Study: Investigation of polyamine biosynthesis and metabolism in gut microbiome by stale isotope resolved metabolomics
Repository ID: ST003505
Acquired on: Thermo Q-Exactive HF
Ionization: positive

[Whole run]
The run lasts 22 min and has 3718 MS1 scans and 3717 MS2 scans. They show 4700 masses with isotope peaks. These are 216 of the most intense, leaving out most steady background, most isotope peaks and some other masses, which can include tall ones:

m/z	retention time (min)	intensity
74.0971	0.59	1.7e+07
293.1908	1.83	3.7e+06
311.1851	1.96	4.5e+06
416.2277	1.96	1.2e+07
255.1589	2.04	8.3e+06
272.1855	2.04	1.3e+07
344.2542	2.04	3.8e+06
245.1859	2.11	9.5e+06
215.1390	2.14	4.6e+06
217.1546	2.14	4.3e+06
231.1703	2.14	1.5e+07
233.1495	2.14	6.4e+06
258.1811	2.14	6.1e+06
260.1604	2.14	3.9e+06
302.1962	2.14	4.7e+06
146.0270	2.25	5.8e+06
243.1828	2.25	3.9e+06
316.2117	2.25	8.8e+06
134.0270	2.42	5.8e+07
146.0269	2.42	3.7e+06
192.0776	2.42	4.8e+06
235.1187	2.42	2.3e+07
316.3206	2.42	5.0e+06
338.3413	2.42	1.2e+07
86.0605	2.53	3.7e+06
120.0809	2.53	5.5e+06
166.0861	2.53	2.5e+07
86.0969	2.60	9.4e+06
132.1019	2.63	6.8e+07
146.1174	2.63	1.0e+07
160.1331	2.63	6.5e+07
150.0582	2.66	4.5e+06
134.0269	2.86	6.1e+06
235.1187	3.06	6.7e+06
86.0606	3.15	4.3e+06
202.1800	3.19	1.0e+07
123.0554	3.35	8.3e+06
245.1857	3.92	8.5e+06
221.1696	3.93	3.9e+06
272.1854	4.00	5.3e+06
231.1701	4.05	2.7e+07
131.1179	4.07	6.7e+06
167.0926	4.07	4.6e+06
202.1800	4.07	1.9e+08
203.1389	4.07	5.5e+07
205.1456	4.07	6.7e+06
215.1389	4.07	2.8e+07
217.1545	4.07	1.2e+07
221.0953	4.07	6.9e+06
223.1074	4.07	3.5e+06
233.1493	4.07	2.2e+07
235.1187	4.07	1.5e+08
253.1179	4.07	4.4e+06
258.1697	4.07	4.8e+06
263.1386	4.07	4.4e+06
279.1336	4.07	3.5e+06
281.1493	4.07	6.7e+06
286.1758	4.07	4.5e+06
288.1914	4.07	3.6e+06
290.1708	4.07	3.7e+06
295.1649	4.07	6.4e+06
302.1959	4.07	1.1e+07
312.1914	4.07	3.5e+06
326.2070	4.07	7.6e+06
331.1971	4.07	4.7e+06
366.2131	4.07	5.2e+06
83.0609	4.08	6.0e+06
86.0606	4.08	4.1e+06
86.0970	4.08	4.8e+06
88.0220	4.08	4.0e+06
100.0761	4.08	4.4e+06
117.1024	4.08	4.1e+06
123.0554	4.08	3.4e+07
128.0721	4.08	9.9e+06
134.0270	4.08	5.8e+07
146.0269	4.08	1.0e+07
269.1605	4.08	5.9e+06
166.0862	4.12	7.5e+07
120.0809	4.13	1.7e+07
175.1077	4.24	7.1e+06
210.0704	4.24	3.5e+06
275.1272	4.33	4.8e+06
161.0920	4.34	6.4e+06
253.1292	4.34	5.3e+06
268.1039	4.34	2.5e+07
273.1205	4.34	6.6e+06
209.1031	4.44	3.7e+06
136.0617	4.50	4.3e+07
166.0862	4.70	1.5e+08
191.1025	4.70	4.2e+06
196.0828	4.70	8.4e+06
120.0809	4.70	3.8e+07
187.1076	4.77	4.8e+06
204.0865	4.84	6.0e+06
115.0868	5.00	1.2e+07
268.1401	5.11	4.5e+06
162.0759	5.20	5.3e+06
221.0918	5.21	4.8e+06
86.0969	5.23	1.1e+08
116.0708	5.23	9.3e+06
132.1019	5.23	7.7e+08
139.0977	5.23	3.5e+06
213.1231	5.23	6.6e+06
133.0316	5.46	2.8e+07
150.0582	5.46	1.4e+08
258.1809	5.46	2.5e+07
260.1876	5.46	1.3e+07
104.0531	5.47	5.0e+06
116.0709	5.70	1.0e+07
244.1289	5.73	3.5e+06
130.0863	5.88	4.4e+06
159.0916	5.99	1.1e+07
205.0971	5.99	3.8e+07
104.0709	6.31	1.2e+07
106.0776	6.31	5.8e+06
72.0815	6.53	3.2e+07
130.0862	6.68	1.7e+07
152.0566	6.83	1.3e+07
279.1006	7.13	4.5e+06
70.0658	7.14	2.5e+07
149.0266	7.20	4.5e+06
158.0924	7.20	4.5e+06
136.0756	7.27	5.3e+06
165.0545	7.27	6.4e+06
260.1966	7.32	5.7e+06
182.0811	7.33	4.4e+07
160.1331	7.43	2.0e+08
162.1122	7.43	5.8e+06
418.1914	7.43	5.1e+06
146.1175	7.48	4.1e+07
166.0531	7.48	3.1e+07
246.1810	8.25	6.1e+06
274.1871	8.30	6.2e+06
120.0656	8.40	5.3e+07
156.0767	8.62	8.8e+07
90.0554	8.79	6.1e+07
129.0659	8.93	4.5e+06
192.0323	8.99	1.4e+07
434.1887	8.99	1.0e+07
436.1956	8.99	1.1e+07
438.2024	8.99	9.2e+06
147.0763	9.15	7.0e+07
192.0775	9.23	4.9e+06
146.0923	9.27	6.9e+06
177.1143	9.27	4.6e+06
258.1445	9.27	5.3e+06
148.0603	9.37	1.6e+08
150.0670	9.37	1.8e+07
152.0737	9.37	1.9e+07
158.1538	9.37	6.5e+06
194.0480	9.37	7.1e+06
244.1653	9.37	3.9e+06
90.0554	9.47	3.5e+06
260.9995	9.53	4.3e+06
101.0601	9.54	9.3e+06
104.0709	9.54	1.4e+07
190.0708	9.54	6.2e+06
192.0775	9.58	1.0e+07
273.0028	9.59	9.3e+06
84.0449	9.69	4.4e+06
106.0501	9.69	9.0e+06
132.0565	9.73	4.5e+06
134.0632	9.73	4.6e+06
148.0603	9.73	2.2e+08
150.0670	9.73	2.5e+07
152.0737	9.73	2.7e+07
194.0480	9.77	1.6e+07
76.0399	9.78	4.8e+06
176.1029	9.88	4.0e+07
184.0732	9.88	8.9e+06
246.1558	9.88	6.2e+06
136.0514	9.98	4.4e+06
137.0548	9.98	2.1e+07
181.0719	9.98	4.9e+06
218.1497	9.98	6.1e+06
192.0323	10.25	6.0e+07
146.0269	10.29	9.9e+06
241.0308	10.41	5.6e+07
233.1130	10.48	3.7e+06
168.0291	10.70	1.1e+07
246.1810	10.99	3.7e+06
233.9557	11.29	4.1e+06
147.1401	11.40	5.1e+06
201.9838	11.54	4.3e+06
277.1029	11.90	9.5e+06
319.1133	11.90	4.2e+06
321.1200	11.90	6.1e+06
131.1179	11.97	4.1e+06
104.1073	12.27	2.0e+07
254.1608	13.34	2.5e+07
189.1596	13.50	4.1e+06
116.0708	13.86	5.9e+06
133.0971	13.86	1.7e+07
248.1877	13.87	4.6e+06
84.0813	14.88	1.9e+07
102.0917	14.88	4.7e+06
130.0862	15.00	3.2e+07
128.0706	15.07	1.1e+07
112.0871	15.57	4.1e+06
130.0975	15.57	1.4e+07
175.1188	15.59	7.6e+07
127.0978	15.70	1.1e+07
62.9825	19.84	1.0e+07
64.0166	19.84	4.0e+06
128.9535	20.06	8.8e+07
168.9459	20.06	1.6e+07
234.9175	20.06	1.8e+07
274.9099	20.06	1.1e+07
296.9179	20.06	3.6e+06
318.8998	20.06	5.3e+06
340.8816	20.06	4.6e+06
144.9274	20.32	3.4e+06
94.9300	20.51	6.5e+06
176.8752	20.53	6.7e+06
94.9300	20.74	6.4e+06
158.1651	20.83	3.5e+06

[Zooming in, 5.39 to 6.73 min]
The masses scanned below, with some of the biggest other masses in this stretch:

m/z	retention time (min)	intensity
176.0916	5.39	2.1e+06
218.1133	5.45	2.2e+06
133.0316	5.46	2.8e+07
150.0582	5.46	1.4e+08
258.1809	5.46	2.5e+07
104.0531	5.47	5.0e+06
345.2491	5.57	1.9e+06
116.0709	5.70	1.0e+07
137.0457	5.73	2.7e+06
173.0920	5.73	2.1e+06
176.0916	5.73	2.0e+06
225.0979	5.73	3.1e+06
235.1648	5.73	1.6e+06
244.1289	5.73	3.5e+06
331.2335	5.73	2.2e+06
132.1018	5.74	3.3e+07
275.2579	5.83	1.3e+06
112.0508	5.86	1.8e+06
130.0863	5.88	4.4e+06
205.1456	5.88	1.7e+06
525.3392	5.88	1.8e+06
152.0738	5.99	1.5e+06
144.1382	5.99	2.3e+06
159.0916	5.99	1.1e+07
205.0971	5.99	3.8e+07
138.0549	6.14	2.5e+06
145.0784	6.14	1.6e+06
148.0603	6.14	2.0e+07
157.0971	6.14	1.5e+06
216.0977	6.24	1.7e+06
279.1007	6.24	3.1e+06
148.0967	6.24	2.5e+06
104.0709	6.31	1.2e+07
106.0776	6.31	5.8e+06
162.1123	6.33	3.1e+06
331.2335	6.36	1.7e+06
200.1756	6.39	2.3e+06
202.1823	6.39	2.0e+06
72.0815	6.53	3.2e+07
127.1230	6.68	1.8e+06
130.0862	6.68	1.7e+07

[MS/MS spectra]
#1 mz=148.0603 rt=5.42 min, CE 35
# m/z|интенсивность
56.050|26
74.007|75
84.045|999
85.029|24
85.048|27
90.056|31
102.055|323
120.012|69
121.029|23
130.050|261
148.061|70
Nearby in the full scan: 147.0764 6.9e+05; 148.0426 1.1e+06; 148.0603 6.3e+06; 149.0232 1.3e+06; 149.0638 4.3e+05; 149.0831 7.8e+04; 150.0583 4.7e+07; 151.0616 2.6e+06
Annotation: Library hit: glutamic acid; C5H9NO4; [M+H]+; NC(CCC(=O)O)C(=O)O. Stereochemistry is not determined.
Assigned peaks: 56.050 C3H6N+ (C2H4O4 lost); 84.045 C4H6NO+ (CH2O2 + H2O lost); 85.029 C4H5O2+ (CH5NO2 lost); 102.055 C4H8NO2+ (CH2O2 lost); 130.050 C5H8NO3+ (H2O lost); 148.061 C5H10NO4+ precursor

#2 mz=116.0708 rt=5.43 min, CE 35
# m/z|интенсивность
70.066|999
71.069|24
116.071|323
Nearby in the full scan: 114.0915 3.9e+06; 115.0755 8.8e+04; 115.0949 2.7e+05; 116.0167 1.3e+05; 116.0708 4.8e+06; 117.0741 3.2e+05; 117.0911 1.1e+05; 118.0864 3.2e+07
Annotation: Tentatively Proline, O=C(O)C1CCCN1 or a related isomer (C5H9NO2, [M+H]+). Confidence 0.55.
Chance of each structure for C5H9NO2 [M+H]+: Proline, O=C(O)C1CCCN1 (0.23); none of these (0.77)
Assigned peaks: 70.066 C4H8N+ (CH2O2 lost); 116.071 C5H10NO2+ precursor

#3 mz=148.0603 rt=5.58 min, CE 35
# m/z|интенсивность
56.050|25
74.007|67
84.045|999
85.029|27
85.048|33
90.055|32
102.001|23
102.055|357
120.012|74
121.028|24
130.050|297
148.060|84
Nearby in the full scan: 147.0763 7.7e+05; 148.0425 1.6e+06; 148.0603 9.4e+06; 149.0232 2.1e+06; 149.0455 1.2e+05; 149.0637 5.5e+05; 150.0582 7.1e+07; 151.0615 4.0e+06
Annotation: glutamic acid, C5H9NO4, [M+H]+, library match (level 2). SMILES OC(=O)CCC(N)C(=O)O.
Assigned peaks: 56.050 C3H6N+ (C2H4O4 lost); 84.045 C4H6NO+ (CH2O2 + H2O lost); 85.029 C4H5O2+ (CH5NO2 lost); 102.055 C4H8NO2+ (CH2O2 lost); 130.050 C5H8NO3+ (H2O lost); 148.060 C5H10NO4+ precursor

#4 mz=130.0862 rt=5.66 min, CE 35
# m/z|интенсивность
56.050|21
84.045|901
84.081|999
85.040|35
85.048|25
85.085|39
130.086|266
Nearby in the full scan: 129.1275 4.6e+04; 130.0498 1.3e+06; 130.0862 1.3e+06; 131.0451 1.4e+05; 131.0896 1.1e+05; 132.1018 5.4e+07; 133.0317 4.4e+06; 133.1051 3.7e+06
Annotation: Composition C6H12NO2+; not identified further. Confidence 1.00.
Assigned peaks: 84.045 C4H6NO+ (C2H6O lost); 84.081 C5H10N+ (CH2O2 lost); 130.086 C6H12NO2+ precursor

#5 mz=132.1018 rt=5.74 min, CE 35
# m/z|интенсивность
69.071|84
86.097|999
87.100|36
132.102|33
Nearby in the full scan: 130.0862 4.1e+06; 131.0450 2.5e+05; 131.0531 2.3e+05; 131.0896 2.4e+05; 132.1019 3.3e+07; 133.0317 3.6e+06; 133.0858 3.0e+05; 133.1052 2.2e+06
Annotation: C6H14NO2+; most likely C6H13NO2 as [M+H]+. No structure assigned. Confidence 0.99.
Chance of each structure for C6H13NO2 [M+H]+: Leucine, CC(C)CC(N)C(=O)O (0.30); Isoleucine, CCC(C)C(N)C(=O)O (0.08); none of these (0.62)
Assigned peaks: 69.071 C5H9+ (CH5NO2 lost); 86.097 C5H12N+ (CH2O2 lost); 132.102 C6H14NO2+ precursor

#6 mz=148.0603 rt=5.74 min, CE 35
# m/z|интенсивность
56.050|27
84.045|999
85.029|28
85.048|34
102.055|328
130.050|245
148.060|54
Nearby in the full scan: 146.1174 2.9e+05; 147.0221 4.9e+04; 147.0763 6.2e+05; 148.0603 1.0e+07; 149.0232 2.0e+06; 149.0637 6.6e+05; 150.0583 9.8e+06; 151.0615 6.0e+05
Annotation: Neutral formula C5H9NO4 ([M+H]+); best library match glutamic acid, SMILES NC(CCC(=O)O)C(=O)O. Isomers are not excluded.
Assigned peaks: 56.050 C3H6N+ (C2H4O4 lost); 84.045 C4H6NO+ (CH2O2 + H2O lost); 85.029 C4H5O2+ (CH5NO2 lost); 102.055 C4H8NO2+ (CH2O2 lost); 130.050 C5H8NO3+ (H2O lost); 148.060 C5H10NO4+ precursor

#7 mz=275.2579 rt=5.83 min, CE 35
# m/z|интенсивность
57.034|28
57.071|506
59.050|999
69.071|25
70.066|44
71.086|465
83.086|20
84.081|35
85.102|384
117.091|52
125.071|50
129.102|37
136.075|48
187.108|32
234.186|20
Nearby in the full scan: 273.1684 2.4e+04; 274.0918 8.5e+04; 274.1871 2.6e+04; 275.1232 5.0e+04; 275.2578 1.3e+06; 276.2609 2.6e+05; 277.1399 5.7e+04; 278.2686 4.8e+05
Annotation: C16H35O3+; most likely C16H34O3 as [M+H]+. No structure assigned. Confidence 0.98.
Chance of each structure for C16H34O3 [M+H]+: 1-(1-decoxypropan-2-yloxy)propan-2-ol, CCCCCCCCCCOCC(C)OCC(C)O (0.11); CC(C)CCCC(C)CCOCC(C)OCC(C)O (in silico) (0.08); none of these (0.81)
Assigned peaks: 57.071 C4H9+; 59.050 C3H7O+; 71.086 C5H11+; 85.102 C6H13+; 117.091 C6H13O2+

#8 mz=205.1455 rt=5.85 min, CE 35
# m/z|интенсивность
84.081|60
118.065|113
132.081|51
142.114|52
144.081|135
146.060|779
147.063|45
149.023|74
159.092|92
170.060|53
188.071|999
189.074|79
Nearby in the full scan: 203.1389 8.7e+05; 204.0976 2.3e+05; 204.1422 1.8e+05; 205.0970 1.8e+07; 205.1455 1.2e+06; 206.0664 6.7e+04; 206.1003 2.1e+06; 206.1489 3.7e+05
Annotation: Low-mass fragments fit 132.081 C9H10N+, 118.065 C8H8N+, 84.081 C5H10N+. The spectrum may be mixed.

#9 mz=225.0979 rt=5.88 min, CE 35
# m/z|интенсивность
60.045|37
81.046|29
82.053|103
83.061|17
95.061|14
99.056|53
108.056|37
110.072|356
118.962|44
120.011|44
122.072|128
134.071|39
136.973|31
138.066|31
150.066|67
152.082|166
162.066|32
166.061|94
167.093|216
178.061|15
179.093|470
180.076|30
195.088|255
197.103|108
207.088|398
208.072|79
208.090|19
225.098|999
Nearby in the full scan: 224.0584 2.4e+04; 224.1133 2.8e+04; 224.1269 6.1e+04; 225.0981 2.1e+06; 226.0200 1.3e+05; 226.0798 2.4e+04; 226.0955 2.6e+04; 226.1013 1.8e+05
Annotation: C9H13N4O3+; most likely C9H12N4O3 as [M+H]+. No structure assigned. Confidence 0.97.
Chance of each structure for C9H12N4O3 [M+H]+: O=C1NC(Cc2cnc[nH]2)C(=O)NC1CO (in silico) (0.15); none of these (0.85)
Assigned peaks: 60.045 C2H6NO+; 81.046 C4H5N2+; 99.056 C4H7N2O+; 108.056 C5H6N3+; 110.072 C5H8N3+; 122.072 C6H8N3+; 134.071 C7H8N3+ (C2H5NO3 lost); 138.066 C6H8N3O+ (C3H5NO2 lost); 150.066 C7H8N3O+ (C2H5NO2 lost); 152.082 C7H10N3O+ (C2H3NO2 lost); 162.066 C8H8N3O+ (CH5NO2 lost); 166.061 C7H8N3O2+ (C2H5NO lost); 167.093 C7H11N4O+ (C2H2O2 lost); 179.093 C8H11N4O+ (CH2O2 lost); 195.088 C8H11N4O2+ (CH2O lost); 197.103 C8H13N4O2+ (CO lost); 207.088 C9H11N4O2+ (H2O lost); 208.072 C9H10N3O3+ (NH3 lost); 225.098 C9H13N4O3+ precursor

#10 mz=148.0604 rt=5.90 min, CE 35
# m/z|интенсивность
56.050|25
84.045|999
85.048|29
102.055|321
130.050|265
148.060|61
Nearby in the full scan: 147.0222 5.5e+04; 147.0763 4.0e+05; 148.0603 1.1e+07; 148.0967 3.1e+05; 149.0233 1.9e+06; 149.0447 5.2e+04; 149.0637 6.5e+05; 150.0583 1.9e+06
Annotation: Putatively glutamic acid (C5H9NO4, [M+H]+): NC(CCC(=O)O)C(=O)O.
Assigned peaks: 56.050 C3H6N+ (C2H4O4 lost); 84.045 C4H6NO+ (CH2O2 + H2O lost); 102.055 C4H8NO2+ (CH2O2 lost); 130.050 C5H8NO3+ (H2O lost); 148.060 C5H10NO4+ precursor

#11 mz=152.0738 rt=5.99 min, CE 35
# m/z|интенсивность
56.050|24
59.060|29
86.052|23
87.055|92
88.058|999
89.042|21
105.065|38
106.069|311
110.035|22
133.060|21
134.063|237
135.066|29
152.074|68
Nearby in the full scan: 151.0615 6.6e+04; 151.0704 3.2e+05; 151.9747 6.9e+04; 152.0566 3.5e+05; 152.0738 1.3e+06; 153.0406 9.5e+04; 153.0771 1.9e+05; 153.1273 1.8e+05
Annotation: Neutral losses: H2O to 134.063, CH2O2 to 106.069, CH2O2 + H2O to 88.058.

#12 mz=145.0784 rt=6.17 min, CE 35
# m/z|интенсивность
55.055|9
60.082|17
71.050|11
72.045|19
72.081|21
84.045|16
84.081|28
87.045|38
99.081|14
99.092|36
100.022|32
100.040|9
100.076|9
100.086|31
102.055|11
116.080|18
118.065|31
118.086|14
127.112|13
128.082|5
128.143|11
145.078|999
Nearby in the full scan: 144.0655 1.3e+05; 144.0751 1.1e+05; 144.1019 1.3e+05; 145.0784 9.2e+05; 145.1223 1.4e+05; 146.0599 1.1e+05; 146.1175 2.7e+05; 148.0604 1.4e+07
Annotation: Neutral losses: C2H7N to 100.022. Low-mass fragments fit 99.092 C5H11N2+, 84.081 C5H10N+, 72.081 C4H10N+. Commonly read as 84.081 (lysine or pipecolate immonium), though other structures fit.

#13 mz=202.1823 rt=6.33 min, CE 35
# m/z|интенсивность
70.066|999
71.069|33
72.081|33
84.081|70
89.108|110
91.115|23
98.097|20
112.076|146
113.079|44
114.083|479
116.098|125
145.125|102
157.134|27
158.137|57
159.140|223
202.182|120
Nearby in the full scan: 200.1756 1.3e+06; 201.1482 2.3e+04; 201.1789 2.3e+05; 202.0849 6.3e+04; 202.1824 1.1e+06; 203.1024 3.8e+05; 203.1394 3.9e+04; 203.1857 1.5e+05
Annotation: Composition C10H22N3O+; not identified further. What was isolated is the M+2 isotope of that ion. Confidence 0.97.

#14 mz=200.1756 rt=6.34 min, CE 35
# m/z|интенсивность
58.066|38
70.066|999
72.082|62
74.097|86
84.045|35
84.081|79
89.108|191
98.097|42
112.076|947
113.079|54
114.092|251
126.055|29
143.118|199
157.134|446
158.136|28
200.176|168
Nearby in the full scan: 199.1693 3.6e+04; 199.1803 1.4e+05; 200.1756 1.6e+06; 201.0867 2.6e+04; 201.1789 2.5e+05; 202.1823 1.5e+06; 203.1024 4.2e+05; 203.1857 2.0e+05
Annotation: C10H22N3O+; most likely C10H21N3O as [M+H]+. No structure assigned. Confidence 0.72.
Assigned peaks: 70.066 C4H8N+; 72.082 C4H10N+; 74.097 C4H12N+; 84.081 C5H10N+; 89.108 C4H13N2+; 98.097 C6H12N+; 112.076 C6H10NO+ (C4H12N2 lost); 114.092 C6H12NO+ (C4H10N2 lost); 143.118 C7H15N2O+ (C3H7N lost); 157.134 C8H17N2O+ (C2H5N lost); 200.176 C10H22N3O+ precursor

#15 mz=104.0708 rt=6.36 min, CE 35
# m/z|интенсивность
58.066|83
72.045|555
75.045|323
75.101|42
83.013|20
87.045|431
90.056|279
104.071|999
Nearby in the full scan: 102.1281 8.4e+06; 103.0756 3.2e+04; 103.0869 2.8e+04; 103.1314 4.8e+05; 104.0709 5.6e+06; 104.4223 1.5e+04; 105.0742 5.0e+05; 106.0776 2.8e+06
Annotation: [M+H]+ of C4H9NO2; best candidate, uncertain: Beta-alanine methyl ester, COC(=O)CCN. Confidence 0.59.
Chance of each structure for C4H9NO2 [M+H]+: Beta-alanine methyl ester, COC(=O)CCN (0.59); none of these (0.41)
Assigned peaks: 58.066 C3H8N+ (CH2O2 lost); 72.045 C3H6NO+ (CH4O lost); 75.045 C3H7O2+ (CH3N lost); 87.045 C4H7O2+ (NH3 lost); 90.056 C3H8NO2+ (CH2 lost); 104.071 C4H10NO2+ precursor

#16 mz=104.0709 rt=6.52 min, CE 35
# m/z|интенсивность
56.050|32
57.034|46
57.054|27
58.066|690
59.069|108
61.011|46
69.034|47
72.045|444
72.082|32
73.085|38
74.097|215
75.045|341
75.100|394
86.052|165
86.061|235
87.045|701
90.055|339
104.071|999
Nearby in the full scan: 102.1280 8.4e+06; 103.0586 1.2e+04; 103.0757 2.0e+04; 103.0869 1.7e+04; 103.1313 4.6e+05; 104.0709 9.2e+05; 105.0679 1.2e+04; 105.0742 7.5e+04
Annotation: C4H10NO2+; most likely C4H9NO2 as [M+H]+. No structure assigned. Confidence 0.95.
Chance of each structure for C4H9NO2 [M+H]+: 3-aminoisobutanoic acid, CC(CN)C(=O)O (0.26); Beta-alanine methyl ester, COC(=O)CCN (0.07); none of these (0.67)
Assigned peaks: 56.050 C3H6N+ (CH4O2 lost); 57.034 C3H5O+ (CH5NO lost); 58.066 C3H8N+ (CH2O2 lost); 69.034 C4H5O+ (H2O + NH3 lost); 72.045 C3H6NO+ (CH4O lost); 75.045 C3H7O2+ (CH3N lost); 86.061 C4H8NO+ (H2O lost); 87.045 C4H7O2+ (NH3 lost); 90.055 C3H8NO2+ (CH2 lost); 104.071 C4H10NO2+ precursor

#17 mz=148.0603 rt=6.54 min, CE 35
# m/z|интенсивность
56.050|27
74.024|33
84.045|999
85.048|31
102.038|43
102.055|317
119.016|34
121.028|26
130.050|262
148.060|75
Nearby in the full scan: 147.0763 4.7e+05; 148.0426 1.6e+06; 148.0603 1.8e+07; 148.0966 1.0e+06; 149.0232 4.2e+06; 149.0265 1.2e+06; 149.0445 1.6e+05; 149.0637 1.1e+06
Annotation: C5H9NO4, seen as [M+H]+. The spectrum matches glutamic acid, NC(CCC(=O)O)C(=O)O (MSI level 2).
Assigned peaks: 56.050 C3H6N+ (C2H4O4 lost); 84.045 C4H6NO+ (CH2O2 + H2O lost); 102.055 C4H8NO2+ (CH2O2 lost); 130.050 C5H8NO3+ (H2O lost); 148.060 C5H10NO4+ precursor

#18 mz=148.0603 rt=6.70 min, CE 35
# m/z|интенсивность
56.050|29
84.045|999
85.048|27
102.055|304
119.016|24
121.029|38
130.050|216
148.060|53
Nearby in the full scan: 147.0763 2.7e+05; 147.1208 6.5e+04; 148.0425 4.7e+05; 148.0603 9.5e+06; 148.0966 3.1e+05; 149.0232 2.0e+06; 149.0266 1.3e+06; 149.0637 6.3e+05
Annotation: [M+H]+, C5H9NO4, NC(CCC(=O)O)C(=O)O, glutamic acid [level 2].
Assigned peaks: 56.050 C3H6N+ (C2H4O4 lost); 84.045 C4H6NO+ (CH2O2 + H2O lost); 102.055 C4H8NO2+ (CH2O2 lost); 130.050 C5H8NO3+ (H2O lost); 148.060 C5H10NO4+ precursor

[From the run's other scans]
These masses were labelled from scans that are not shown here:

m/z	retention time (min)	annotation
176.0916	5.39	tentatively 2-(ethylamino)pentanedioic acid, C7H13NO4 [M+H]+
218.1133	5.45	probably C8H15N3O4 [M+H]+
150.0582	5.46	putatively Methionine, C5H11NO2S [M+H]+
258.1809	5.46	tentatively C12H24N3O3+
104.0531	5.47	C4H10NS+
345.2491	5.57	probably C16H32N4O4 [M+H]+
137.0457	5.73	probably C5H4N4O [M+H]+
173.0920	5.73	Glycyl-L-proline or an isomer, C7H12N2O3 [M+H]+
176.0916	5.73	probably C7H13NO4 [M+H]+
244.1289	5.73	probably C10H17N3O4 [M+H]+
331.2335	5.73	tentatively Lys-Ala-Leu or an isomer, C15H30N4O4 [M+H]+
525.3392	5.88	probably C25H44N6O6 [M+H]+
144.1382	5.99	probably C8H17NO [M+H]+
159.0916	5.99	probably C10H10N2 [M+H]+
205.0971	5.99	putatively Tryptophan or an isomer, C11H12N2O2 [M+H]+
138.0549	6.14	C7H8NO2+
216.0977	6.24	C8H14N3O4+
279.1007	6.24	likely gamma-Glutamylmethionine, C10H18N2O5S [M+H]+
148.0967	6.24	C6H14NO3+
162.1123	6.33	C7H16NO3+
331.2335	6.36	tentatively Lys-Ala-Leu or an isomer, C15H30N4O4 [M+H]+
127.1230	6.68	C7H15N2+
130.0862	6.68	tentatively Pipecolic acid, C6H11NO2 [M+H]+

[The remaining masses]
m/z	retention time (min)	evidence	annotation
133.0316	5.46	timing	probably [M+H-NH3]+ of the molecule that gives 150.0582 (putatively Methionine)
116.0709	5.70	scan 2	tentatively Proline or an isomer, C5H9NO2 [M+H]+
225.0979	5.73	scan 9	probably C9H12N4O3 [M+H]+
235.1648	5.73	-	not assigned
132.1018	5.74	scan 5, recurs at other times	probably C6H13NO2 [M+H]+ (perhaps background, or a peak's tail)
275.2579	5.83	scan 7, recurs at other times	probably C16H34O3 [M+H]+ (perhaps background, or a peak's tail)
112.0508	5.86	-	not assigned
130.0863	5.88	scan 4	C6H12NO2+
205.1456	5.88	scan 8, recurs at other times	not assigned (perhaps background, or a peak's tail)
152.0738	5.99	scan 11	not assigned
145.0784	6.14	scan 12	not assigned
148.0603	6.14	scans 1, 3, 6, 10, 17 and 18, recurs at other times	putatively glutamic acid, C5H9NO4 [M+H]+ (perhaps background, or a peak's tail)
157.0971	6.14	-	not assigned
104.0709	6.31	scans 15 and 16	tentatively Beta-alanine methyl ester, C4H9NO2 [M+H]+
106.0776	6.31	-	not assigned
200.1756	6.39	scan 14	probably C10H21N3O [M+H]+
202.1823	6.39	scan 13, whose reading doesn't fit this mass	not assigned
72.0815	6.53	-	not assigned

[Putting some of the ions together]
- At 5.46 min, 2 masses probably come from one molecule, putatively Methionine (C5H11NO2S): 150.0582 [M+H]+ and 133.0316 [M+H-NH3]+.